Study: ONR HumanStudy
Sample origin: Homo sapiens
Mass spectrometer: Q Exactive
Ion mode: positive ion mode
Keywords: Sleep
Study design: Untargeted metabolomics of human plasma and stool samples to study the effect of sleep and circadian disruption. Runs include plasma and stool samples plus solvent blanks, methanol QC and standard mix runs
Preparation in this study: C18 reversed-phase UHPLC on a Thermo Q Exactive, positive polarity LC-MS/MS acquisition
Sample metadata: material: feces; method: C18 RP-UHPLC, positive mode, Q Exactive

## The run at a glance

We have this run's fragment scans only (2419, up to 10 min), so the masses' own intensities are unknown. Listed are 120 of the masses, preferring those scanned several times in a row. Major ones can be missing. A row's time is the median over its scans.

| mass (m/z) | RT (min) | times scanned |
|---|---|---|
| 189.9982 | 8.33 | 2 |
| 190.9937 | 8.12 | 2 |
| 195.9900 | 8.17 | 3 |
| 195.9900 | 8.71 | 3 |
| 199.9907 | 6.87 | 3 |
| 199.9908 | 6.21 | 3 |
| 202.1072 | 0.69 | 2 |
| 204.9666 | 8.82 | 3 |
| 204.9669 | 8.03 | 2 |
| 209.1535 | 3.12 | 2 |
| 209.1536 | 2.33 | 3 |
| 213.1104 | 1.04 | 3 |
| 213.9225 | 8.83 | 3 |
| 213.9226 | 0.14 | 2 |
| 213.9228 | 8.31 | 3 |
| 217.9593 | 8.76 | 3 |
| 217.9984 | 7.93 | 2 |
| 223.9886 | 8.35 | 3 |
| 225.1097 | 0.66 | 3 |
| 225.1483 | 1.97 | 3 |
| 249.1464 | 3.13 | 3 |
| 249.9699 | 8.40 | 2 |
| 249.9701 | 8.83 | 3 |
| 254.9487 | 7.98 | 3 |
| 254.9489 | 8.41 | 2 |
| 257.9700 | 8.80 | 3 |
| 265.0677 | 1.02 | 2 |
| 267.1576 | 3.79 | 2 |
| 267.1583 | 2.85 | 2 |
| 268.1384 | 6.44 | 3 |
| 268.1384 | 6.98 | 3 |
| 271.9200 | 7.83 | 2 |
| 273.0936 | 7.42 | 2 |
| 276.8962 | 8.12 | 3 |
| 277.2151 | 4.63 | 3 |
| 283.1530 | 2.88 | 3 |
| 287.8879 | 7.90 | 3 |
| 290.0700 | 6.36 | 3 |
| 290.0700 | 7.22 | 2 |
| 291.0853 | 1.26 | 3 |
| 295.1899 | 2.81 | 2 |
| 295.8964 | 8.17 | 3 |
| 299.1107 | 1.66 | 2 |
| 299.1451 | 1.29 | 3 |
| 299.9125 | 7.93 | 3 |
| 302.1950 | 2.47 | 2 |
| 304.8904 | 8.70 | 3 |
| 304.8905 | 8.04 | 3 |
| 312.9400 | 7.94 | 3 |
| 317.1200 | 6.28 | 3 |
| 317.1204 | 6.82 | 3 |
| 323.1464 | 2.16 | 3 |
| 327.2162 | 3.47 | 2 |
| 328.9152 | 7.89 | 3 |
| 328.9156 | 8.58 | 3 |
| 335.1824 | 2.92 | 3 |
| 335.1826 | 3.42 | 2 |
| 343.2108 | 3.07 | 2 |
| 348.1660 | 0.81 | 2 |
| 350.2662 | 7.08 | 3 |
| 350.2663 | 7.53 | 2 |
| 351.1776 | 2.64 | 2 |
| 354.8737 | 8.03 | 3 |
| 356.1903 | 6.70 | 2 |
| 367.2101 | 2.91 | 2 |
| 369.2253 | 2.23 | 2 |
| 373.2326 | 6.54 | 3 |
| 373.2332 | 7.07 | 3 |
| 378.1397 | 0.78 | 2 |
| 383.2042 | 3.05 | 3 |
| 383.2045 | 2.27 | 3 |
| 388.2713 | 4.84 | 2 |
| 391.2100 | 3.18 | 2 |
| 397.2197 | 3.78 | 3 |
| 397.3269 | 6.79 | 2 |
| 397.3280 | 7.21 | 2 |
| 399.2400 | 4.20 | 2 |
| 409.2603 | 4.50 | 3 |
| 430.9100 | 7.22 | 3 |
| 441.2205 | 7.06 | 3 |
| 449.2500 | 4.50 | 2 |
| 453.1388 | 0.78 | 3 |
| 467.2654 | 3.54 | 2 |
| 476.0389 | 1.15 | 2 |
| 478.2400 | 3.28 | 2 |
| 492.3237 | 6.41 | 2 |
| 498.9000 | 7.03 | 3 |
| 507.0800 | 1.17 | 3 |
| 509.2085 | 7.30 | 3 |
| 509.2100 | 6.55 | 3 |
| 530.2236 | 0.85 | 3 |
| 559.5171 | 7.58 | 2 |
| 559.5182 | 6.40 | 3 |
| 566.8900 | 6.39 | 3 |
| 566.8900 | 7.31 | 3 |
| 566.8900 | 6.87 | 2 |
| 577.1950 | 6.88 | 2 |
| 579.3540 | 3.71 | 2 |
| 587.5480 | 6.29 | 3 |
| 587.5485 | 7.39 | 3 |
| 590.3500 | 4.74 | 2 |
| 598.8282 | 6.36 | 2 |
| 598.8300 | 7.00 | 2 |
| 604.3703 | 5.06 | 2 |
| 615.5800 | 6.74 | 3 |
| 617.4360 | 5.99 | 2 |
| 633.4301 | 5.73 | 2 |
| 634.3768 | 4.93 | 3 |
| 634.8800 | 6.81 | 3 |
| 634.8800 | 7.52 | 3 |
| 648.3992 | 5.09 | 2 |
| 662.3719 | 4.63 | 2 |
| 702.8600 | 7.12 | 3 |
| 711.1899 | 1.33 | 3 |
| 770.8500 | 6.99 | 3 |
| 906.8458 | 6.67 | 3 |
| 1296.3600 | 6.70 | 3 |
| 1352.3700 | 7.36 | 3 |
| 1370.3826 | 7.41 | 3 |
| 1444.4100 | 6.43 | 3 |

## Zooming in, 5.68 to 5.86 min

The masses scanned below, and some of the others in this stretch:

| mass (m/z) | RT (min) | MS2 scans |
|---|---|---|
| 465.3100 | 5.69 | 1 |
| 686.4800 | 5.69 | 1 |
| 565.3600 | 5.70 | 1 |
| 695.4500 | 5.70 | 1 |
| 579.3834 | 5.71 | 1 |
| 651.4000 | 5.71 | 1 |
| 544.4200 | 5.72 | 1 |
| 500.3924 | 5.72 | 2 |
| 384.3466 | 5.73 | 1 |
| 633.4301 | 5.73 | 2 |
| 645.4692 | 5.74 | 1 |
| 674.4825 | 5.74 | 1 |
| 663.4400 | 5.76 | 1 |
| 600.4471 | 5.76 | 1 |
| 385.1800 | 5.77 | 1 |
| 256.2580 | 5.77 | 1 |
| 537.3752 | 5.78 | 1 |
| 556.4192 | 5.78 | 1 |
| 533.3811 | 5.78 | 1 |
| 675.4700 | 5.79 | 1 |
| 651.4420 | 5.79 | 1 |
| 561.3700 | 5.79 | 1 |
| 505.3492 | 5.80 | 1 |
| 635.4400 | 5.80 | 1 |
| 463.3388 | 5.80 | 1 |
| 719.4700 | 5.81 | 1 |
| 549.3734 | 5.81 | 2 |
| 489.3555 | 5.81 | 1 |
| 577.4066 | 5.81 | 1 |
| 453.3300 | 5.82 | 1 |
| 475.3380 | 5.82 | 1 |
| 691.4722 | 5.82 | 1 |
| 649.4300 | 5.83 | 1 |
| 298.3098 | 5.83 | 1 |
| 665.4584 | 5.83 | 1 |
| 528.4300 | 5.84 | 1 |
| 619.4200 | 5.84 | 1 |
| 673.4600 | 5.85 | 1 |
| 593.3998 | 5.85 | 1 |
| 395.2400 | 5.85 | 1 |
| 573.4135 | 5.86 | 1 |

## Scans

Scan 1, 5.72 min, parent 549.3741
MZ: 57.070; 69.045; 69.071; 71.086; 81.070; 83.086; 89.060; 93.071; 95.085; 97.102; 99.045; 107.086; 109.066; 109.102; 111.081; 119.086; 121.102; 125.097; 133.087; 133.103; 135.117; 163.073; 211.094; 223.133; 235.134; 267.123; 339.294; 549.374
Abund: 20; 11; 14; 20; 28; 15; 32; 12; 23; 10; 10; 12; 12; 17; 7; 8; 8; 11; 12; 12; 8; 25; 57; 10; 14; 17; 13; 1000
Tentative composition C30H54NaO7+.
Peak assignments:
  m/z 549.374 C30H54NaO7+ precursor
  m/z 267.123 C14H19O5+
  m/z 235.134 C14H19O3+
  m/z 223.133 C13H19O3+
  m/z 211.094 C9H16NaO4+
  m/z 163.073 C8H12NaO2+
  m/z 135.117 C10H15+
  m/z 119.086 C9H11+
  m/z 111.081 C7H11O+
  m/z 109.102 C8H13+
  m/z 109.066 C7H9O+
  m/z 107.086 C8H11+
  m/z 99.045 C5H7O2+
  m/z 97.102 C7H13+
  m/z 95.085 C7H11+
  m/z 93.071 C7H9+
  m/z 83.086 C6H11+
  m/z 81.070 C6H9+
  m/z 71.086 C5H11+
  m/z 69.071 C5H9+
  m/z 57.070 C4H9+

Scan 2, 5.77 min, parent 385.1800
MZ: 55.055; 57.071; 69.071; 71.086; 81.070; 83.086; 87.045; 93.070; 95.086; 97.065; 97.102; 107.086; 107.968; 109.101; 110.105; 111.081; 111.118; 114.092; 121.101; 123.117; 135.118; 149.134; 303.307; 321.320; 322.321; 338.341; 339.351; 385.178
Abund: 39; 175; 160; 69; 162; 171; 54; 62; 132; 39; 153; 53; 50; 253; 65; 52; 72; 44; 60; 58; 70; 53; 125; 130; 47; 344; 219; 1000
Fragments with one fitting formula: 149.134 C11H17+, 135.118 C10H15+, 123.117 C9H15+, 114.092 C6H12NO+, 111.118 C8H15+, 111.081 C7H11O+, 109.101 C8H13+, 107.086 C8H11+, 97.102 C7H13+, 95.086 C7H11+, 93.070 C7H9+, 87.045 C4H7O2+, 83.086 C6H11+, 81.070 C6H9+, 71.086 C5H11+, 69.071 C5H9+, 57.071 C4H9+, 55.055 C4H7+.

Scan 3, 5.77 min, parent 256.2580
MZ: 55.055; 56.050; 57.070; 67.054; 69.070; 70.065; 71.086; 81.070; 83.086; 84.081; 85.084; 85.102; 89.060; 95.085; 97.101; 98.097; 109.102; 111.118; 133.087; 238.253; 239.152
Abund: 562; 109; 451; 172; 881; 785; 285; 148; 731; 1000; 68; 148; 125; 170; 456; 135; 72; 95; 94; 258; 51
Fragments with one fitting formula: 56.050 C3H6N+, 55.055 C4H7+.

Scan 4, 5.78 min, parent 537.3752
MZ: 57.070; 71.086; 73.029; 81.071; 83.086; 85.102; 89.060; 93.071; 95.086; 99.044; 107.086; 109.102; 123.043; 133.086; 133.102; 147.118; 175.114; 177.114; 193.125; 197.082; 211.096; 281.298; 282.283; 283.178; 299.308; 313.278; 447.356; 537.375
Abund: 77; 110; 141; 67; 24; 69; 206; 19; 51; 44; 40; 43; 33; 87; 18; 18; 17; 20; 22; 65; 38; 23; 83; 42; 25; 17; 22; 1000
Tentative composition C29H54NaO7+.
Peak assignments:
  m/z 537.375 C29H54NaO7+ precursor
  m/z 197.082 C10H13O4+
  m/z 147.118 C11H15+
  m/z 133.102 C10H13+
  m/z 123.043 C5H8NaO2+
  m/z 109.102 C8H13+
  m/z 107.086 C8H11+
  m/z 99.044 C5H7O2+
  m/z 95.086 C7H11+
  m/z 93.071 C7H9+
  m/z 85.102 C6H13+
  m/z 83.086 C6H11+
  m/z 81.071 C6H9+
  m/z 73.029 C3H5O2+
  m/z 71.086 C5H11+
  m/z 57.070 C4H9+

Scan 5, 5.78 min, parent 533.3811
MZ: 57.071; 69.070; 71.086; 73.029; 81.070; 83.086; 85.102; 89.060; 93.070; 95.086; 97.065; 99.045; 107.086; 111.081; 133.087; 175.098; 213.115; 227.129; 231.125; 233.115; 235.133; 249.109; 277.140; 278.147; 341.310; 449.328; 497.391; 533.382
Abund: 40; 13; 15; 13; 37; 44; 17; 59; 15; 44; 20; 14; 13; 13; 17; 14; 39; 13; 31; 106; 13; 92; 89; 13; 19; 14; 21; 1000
Tentative composition C30H54NaO6+. Another ion of the same compound would help confirm this.
Peak assignments:
  m/z 533.382 C30H54NaO6+ precursor
  m/z 449.328 C27H45O5+
  m/z 277.140 C14H22NaO4+
  m/z 249.109 C12H18NaO4+
  m/z 235.133 C14H19O3+
  m/z 233.115 C12H18NaO3+
  m/z 227.129 C12H19O4+
  m/z 111.081 C7H11O+
  m/z 107.086 C8H11+
  m/z 99.045 C5H7O2+
  m/z 97.065 C6H9O+
  m/z 95.086 C7H11+
  m/z 93.070 C7H9+
  m/z 85.102 C6H13+
  m/z 83.086 C6H11+
  m/z 81.070 C6H9+
  m/z 73.029 C3H5O2+
  m/z 71.086 C5H11+
  m/z 69.070 C5H9+
  m/z 57.071 C4H9+

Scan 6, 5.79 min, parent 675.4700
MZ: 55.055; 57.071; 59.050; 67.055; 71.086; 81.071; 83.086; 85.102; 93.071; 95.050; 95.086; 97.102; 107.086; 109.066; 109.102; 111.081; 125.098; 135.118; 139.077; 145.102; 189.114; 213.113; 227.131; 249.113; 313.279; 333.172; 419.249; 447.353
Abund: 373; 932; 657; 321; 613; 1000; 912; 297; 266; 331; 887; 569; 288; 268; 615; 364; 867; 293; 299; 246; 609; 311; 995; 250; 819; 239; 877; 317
Fragments with one fitting formula: 145.102 C11H13+, 135.118 C10H15+, 111.081 C7H11O+, 109.102 C8H13+, 109.066 C7H9O+, 107.086 C8H11+, 97.102 C7H13+, 95.086 C7H11+, 95.050 C6H7O+, 93.071 C7H9+, 85.102 C6H13+, 83.086 C6H11+, 81.071 C6H9+, 71.086 C5H11+, 67.055 C5H7+, 59.050 C3H7O+, 57.071 C4H9+, 55.055 C4H7+.

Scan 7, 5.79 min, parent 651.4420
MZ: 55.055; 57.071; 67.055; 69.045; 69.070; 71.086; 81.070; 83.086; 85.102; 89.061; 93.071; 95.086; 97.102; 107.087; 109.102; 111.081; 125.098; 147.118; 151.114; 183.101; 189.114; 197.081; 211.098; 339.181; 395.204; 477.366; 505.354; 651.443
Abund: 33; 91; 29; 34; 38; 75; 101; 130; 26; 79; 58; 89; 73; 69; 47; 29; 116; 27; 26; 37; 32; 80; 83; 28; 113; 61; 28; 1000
Tentative composition C35H64NaO9+.
Peak assignments:
  m/z 651.443 C35H64NaO9+ precursor
  m/z 395.204 C19H32NaO7+
  m/z 339.181 C18H27O6+
  m/z 211.098 C11H15O4+
  m/z 197.081 C10H13O4+
  m/z 183.101 C10H15O3+
  m/z 111.081 C7H11O+
  m/z 109.102 C8H13+
  m/z 97.102 C7H13+
  m/z 95.086 C7H11+
  m/z 93.071 C7H9+
  m/z 85.102 C6H13+
  m/z 83.086 C6H11+
  m/z 81.070 C6H9+
  m/z 71.086 C5H11+
  m/z 69.070 C5H9+
  m/z 67.055 C5H7+
  m/z 57.071 C4H9+
  m/z 55.055 C4H7+

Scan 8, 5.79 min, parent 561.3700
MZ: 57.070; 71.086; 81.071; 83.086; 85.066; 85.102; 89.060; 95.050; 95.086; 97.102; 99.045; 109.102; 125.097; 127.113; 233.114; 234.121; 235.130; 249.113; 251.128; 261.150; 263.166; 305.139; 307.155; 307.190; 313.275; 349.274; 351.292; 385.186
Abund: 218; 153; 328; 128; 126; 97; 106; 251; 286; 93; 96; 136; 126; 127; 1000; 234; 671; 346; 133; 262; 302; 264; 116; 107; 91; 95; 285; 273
Fragments with one fitting formula: 109.102 C8H13+, 99.045 C5H7O2+, 97.102 C7H13+, 95.086 C7H11+, 95.050 C6H7O+, 89.060 C4H9O2+, 85.102 C6H13+, 85.066 C5H9O+, 83.086 C6H11+, 81.071 C6H9+, 71.086 C5H11+, 57.070 C4H9+.

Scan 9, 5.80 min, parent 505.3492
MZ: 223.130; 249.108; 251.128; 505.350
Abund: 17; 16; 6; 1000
Tentative composition C28H50NaO6+.
Peak assignments:
  m/z 505.350 C28H50NaO6+ precursor
  m/z 251.128 C14H19O4+
  m/z 249.108 C12H18NaO4+
  m/z 223.130 C11H20NaO3+

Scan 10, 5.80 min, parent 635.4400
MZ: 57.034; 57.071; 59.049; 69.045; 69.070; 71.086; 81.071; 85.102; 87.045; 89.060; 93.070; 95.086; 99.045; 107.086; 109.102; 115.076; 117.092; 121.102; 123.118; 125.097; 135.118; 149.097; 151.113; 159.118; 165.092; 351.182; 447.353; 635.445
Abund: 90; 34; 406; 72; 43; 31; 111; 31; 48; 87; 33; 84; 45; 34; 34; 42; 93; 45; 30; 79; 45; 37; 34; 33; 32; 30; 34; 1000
Fragments with one fitting formula: 149.097 C10H13O+, 115.076 C6H11O2+, 109.102 C8H13+, 107.086 C8H11+, 99.045 C5H7O2+, 95.086 C7H11+, 93.070 C7H9+, 89.060 C4H9O2+, 87.045 C4H7O2+, 85.102 C6H13+, 81.071 C6H9+, 71.086 C5H11+, 69.070 C5H9+, 69.045 C3H5N2+, 59.049 C3H7O+, 57.071 C4H9+, 57.034 C3H5O+. Possible markers: 89.060 (polyethylene glycol unit).

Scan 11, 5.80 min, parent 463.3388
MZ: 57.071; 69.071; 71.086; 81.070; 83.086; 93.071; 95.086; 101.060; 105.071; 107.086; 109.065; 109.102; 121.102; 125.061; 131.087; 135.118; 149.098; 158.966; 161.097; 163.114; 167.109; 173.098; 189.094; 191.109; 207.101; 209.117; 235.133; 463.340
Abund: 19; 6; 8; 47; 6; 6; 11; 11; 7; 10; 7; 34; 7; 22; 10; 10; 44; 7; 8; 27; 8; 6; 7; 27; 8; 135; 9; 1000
Fragments with one fitting formula: 109.102 C8H13+, 107.086 C8H11+, 105.071 C8H9+, 101.060 C5H9O2+, 95.086 C7H11+, 81.070 C6H9+, 71.086 C5H11+, 57.071 C4H9+.

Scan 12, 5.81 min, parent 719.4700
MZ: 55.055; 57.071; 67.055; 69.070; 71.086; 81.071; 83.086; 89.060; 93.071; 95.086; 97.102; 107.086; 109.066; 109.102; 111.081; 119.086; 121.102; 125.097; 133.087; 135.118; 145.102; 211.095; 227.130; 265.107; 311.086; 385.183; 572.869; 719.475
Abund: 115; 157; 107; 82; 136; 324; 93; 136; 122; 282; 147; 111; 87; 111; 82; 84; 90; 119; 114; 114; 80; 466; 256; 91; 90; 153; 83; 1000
Tentative composition C39H68NaO10+.
Peak assignments:
  m/z 719.475 C39H68NaO10+ precursor
  m/z 265.107 C14H17O5+
  m/z 211.095 C9H16NaO4+
  m/z 135.118 C10H15+
  m/z 119.086 C9H11+
  m/z 111.081 C7H11O+
  m/z 109.102 C8H13+
  m/z 107.086 C8H11+
  m/z 97.102 C7H13+
  m/z 95.086 C7H11+
  m/z 93.071 C7H9+
  m/z 83.086 C6H11+
  m/z 81.071 C6H9+
  m/z 71.086 C5H11+
  m/z 69.070 C5H9+
  m/z 67.055 C5H7+
  m/z 57.071 C4H9+
  m/z 55.055 C4H7+

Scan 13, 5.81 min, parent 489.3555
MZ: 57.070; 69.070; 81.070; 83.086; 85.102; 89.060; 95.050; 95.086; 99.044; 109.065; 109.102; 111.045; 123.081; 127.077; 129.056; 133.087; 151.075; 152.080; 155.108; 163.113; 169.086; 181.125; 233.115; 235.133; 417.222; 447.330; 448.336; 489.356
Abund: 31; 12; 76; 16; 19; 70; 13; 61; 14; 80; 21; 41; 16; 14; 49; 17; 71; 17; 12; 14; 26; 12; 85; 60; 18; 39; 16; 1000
Ion C28H50NaO5+, likely [M+Na]+ of C28H50O5; structure open. This scan alone may not settle the call.
Peak assignments:
  m/z 489.356 C28H50NaO5+ precursor
  m/z 235.133 C14H19O3+
  m/z 233.115 C12H18NaO3+
  m/z 169.086 C9H13O3+
  m/z 155.108 C9H15O2+
  m/z 151.075 C9H11O2+
  m/z 111.045 C6H7O2+
  m/z 109.102 C8H13+
  m/z 109.065 C7H9O+
  m/z 99.044 C5H7O2+
  m/z 95.086 C7H11+
  m/z 95.050 C6H7O+
  m/z 85.102 C6H13+
  m/z 83.086 C6H11+
  m/z 81.070 C6H9+
  m/z 69.070 C5H9+
  m/z 57.070 C4H9+

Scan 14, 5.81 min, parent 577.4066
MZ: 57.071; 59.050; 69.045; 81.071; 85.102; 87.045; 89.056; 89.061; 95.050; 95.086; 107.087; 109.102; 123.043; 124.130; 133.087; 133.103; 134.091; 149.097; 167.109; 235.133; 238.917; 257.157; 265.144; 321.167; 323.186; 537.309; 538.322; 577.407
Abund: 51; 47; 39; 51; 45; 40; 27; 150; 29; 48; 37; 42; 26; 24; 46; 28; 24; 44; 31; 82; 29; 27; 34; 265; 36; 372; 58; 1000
Ion C32H58NaO7+, likely [M+Na]+ of C32H58O7; structure open. This scan alone may not settle the call.
Peak assignments:
  m/z 577.407 C32H58NaO7+ precursor
  m/z 323.186 C18H27O5+
  m/z 321.167 C16H26NaO5+
  m/z 265.144 C15H21O4+
  m/z 235.133 C14H19O3+
  m/z 149.097 C10H13O+
  m/z 123.043 C7H7O2+
  m/z 109.102 C8H13+
  m/z 107.087 C8H11+
  m/z 95.086 C7H11+
  m/z 95.050 C6H7O+
  m/z 87.045 C4H7O2+
  m/z 85.102 C6H13+
  m/z 81.071 C6H9+
  m/z 59.050 C3H7O+
  m/z 57.071 C4H9+

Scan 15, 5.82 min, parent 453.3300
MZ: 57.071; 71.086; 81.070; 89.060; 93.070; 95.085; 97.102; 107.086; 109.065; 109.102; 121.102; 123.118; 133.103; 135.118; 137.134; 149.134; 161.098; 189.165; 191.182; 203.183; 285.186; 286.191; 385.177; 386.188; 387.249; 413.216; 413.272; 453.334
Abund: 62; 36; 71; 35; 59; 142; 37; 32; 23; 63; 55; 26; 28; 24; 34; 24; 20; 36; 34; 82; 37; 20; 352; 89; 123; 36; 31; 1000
Fragments with one fitting formula: 109.065 C7H9O+, 107.086 C8H11+, 97.102 C7H13+, 95.085 C7H11+, 93.070 C7H9+, 89.060 C4H9O2+, 81.070 C6H9+, 71.086 C5H11+, 57.071 C4H9+.

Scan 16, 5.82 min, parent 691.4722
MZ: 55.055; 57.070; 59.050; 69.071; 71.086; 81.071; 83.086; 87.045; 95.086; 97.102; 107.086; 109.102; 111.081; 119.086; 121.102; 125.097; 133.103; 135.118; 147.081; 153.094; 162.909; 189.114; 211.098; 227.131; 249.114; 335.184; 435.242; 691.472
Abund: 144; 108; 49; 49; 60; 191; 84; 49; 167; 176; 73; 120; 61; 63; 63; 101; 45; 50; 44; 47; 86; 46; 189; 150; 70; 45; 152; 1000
Tentative composition C38H68NaO9+.
Peak assignments:
  m/z 691.472 C38H68NaO9+ precursor
  m/z 249.114 C14H17O4+
  m/z 211.098 C11H15O4+
  m/z 147.081 C10H11O+
  m/z 119.086 C9H11+
  m/z 111.081 C7H11O+
  m/z 109.102 C8H13+
  m/z 107.086 C8H11+
  m/z 97.102 C7H13+
  m/z 95.086 C7H11+
  m/z 87.045 C4H7O2+
  m/z 83.086 C6H11+
  m/z 81.071 C6H9+
  m/z 71.086 C5H11+
  m/z 69.071 C5H9+
  m/z 59.050 C3H7O+
  m/z 57.070 C4H9+
  m/z 55.055 C4H7+

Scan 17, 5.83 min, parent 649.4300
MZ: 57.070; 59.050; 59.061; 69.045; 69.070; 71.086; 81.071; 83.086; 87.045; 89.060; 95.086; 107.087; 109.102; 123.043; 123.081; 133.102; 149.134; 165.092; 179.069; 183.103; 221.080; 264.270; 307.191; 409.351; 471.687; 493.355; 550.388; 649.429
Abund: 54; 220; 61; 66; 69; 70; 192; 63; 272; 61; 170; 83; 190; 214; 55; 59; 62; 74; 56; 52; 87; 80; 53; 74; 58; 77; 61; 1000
Fragments with one fitting formula: 133.102 C10H13+, 109.102 C8H13+, 107.087 C8H11+, 95.086 C7H11+, 89.060 C4H9O2+, 87.045 C4H7O2+, 83.086 C6H11+, 81.071 C6H9+, 71.086 C5H11+, 69.070 C5H9+, 69.045 C3H5N2+, 59.061 C2H7N2+, 59.050 C3H7O+, 57.070 C4H9+. Possible markers: 89.060 (polyethylene glycol unit).

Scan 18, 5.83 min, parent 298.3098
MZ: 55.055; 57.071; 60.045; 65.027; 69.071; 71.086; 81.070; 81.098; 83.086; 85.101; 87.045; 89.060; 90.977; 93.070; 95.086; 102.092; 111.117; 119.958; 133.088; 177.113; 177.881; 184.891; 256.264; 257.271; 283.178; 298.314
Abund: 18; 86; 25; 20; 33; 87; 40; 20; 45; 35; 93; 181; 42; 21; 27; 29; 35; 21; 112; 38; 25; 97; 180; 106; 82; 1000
Mass differences fit C3H6 to 256.264. Fragments with one fitting formula: 111.117 C8H15+, 95.086 C7H11+, 93.070 C7H9+, 89.060 C4H9O2+, 87.045 C4H7O2+, 85.101 C6H13+, 83.086 C6H11+, 81.070 C6H9+, 71.086 C5H11+, 69.071 C5H9+, 60.045 C2H6NO+, 57.071 C4H9+, 55.055 C4H7+. Possible markers: 89.060 (polyethylene glycol unit).

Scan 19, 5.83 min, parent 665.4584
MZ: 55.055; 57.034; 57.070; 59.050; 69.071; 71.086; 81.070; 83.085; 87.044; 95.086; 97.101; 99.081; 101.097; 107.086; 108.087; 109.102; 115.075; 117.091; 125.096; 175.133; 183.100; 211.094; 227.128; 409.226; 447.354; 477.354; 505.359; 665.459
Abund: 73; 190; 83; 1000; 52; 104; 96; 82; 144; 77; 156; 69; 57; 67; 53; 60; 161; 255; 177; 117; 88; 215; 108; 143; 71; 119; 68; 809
Tentative composition C36H66NaO9+.
Peak assignments:
  m/z 665.459 C36H66NaO9+ precursor
  m/z 477.354 C27H50NaO5+
  m/z 227.128 C12H19O4+
  m/z 211.094 C9H16NaO4+
  m/z 183.100 C8H16NaO3+
  m/z 175.133 C9H19O3+
  m/z 117.091 C6H13O2+
  m/z 115.075 C6H11O2+
  m/z 109.102 C8H13+
  m/z 107.086 C8H11+
  m/z 101.097 C6H13O+
  m/z 99.081 C6H11O+
  m/z 97.101 C7H13+
  m/z 95.086 C7H11+
  m/z 87.044 C4H7O2+
  m/z 83.085 C6H11+
  m/z 81.070 C6H9+
  m/z 71.086 C5H11+
  m/z 69.071 C5H9+
  m/z 59.050 C3H7O+
  m/z 57.070 C4H9+
  m/z 57.034 C3H5O+
  m/z 55.055 C4H7+

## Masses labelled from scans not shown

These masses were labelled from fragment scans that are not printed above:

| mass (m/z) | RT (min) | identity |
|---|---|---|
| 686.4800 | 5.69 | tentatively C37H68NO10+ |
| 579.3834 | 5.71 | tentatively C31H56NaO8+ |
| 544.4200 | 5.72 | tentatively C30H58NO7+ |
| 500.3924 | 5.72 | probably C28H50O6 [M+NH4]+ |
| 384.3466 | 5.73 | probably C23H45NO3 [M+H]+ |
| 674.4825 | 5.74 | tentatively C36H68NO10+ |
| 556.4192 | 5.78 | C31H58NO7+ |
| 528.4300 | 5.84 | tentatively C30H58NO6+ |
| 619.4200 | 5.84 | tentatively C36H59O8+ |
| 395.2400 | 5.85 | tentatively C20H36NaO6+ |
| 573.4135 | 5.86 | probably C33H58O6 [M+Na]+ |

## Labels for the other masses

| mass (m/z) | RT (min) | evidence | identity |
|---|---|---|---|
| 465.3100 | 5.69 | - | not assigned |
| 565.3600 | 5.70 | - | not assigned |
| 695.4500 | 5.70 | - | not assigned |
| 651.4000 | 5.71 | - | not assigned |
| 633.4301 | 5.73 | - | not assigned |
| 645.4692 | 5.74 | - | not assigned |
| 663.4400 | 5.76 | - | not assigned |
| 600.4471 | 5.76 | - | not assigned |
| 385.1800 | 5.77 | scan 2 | not assigned |
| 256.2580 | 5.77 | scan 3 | not assigned |
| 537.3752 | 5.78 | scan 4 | tentatively C29H54NaO7+ |
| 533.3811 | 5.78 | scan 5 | tentatively C30H54NaO6+, in a PEG-type series, so probably a contaminant |
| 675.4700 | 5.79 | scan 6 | not assigned |
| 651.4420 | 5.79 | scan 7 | tentatively C35H64NaO9+ |
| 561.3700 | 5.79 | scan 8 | not assigned |
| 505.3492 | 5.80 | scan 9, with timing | probably [M+Na]+ of the molecule that gives 500.3924 (C28H50O6) |
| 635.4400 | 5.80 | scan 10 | not assigned |
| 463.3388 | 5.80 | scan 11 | not assigned |
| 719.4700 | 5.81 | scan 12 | tentatively C39H68NaO10+ |
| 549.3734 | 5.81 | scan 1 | tentatively C30H54NaO7+ |
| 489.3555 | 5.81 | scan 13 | probably C28H50O5 [M+Na]+, in a PEG-type series, so probably a contaminant |
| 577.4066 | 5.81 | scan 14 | probably C32H58O7 [M+Na]+, in a PEG-type series, so probably a contaminant |
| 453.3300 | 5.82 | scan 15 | not assigned |
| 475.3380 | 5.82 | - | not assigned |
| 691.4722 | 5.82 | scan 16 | tentatively C38H68NaO9+ |
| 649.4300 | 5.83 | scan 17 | not assigned |
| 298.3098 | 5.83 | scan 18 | not assigned |
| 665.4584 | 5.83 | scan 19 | tentatively C36H66NaO9+, in a PEG-type series, so probably a contaminant |
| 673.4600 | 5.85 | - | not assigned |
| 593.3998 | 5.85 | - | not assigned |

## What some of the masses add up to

- At 5.72 min, 2 masses probably come from one molecule, C28H50O6: 500.3924 [M+NH4]+ and 505.3492 [M+Na]+.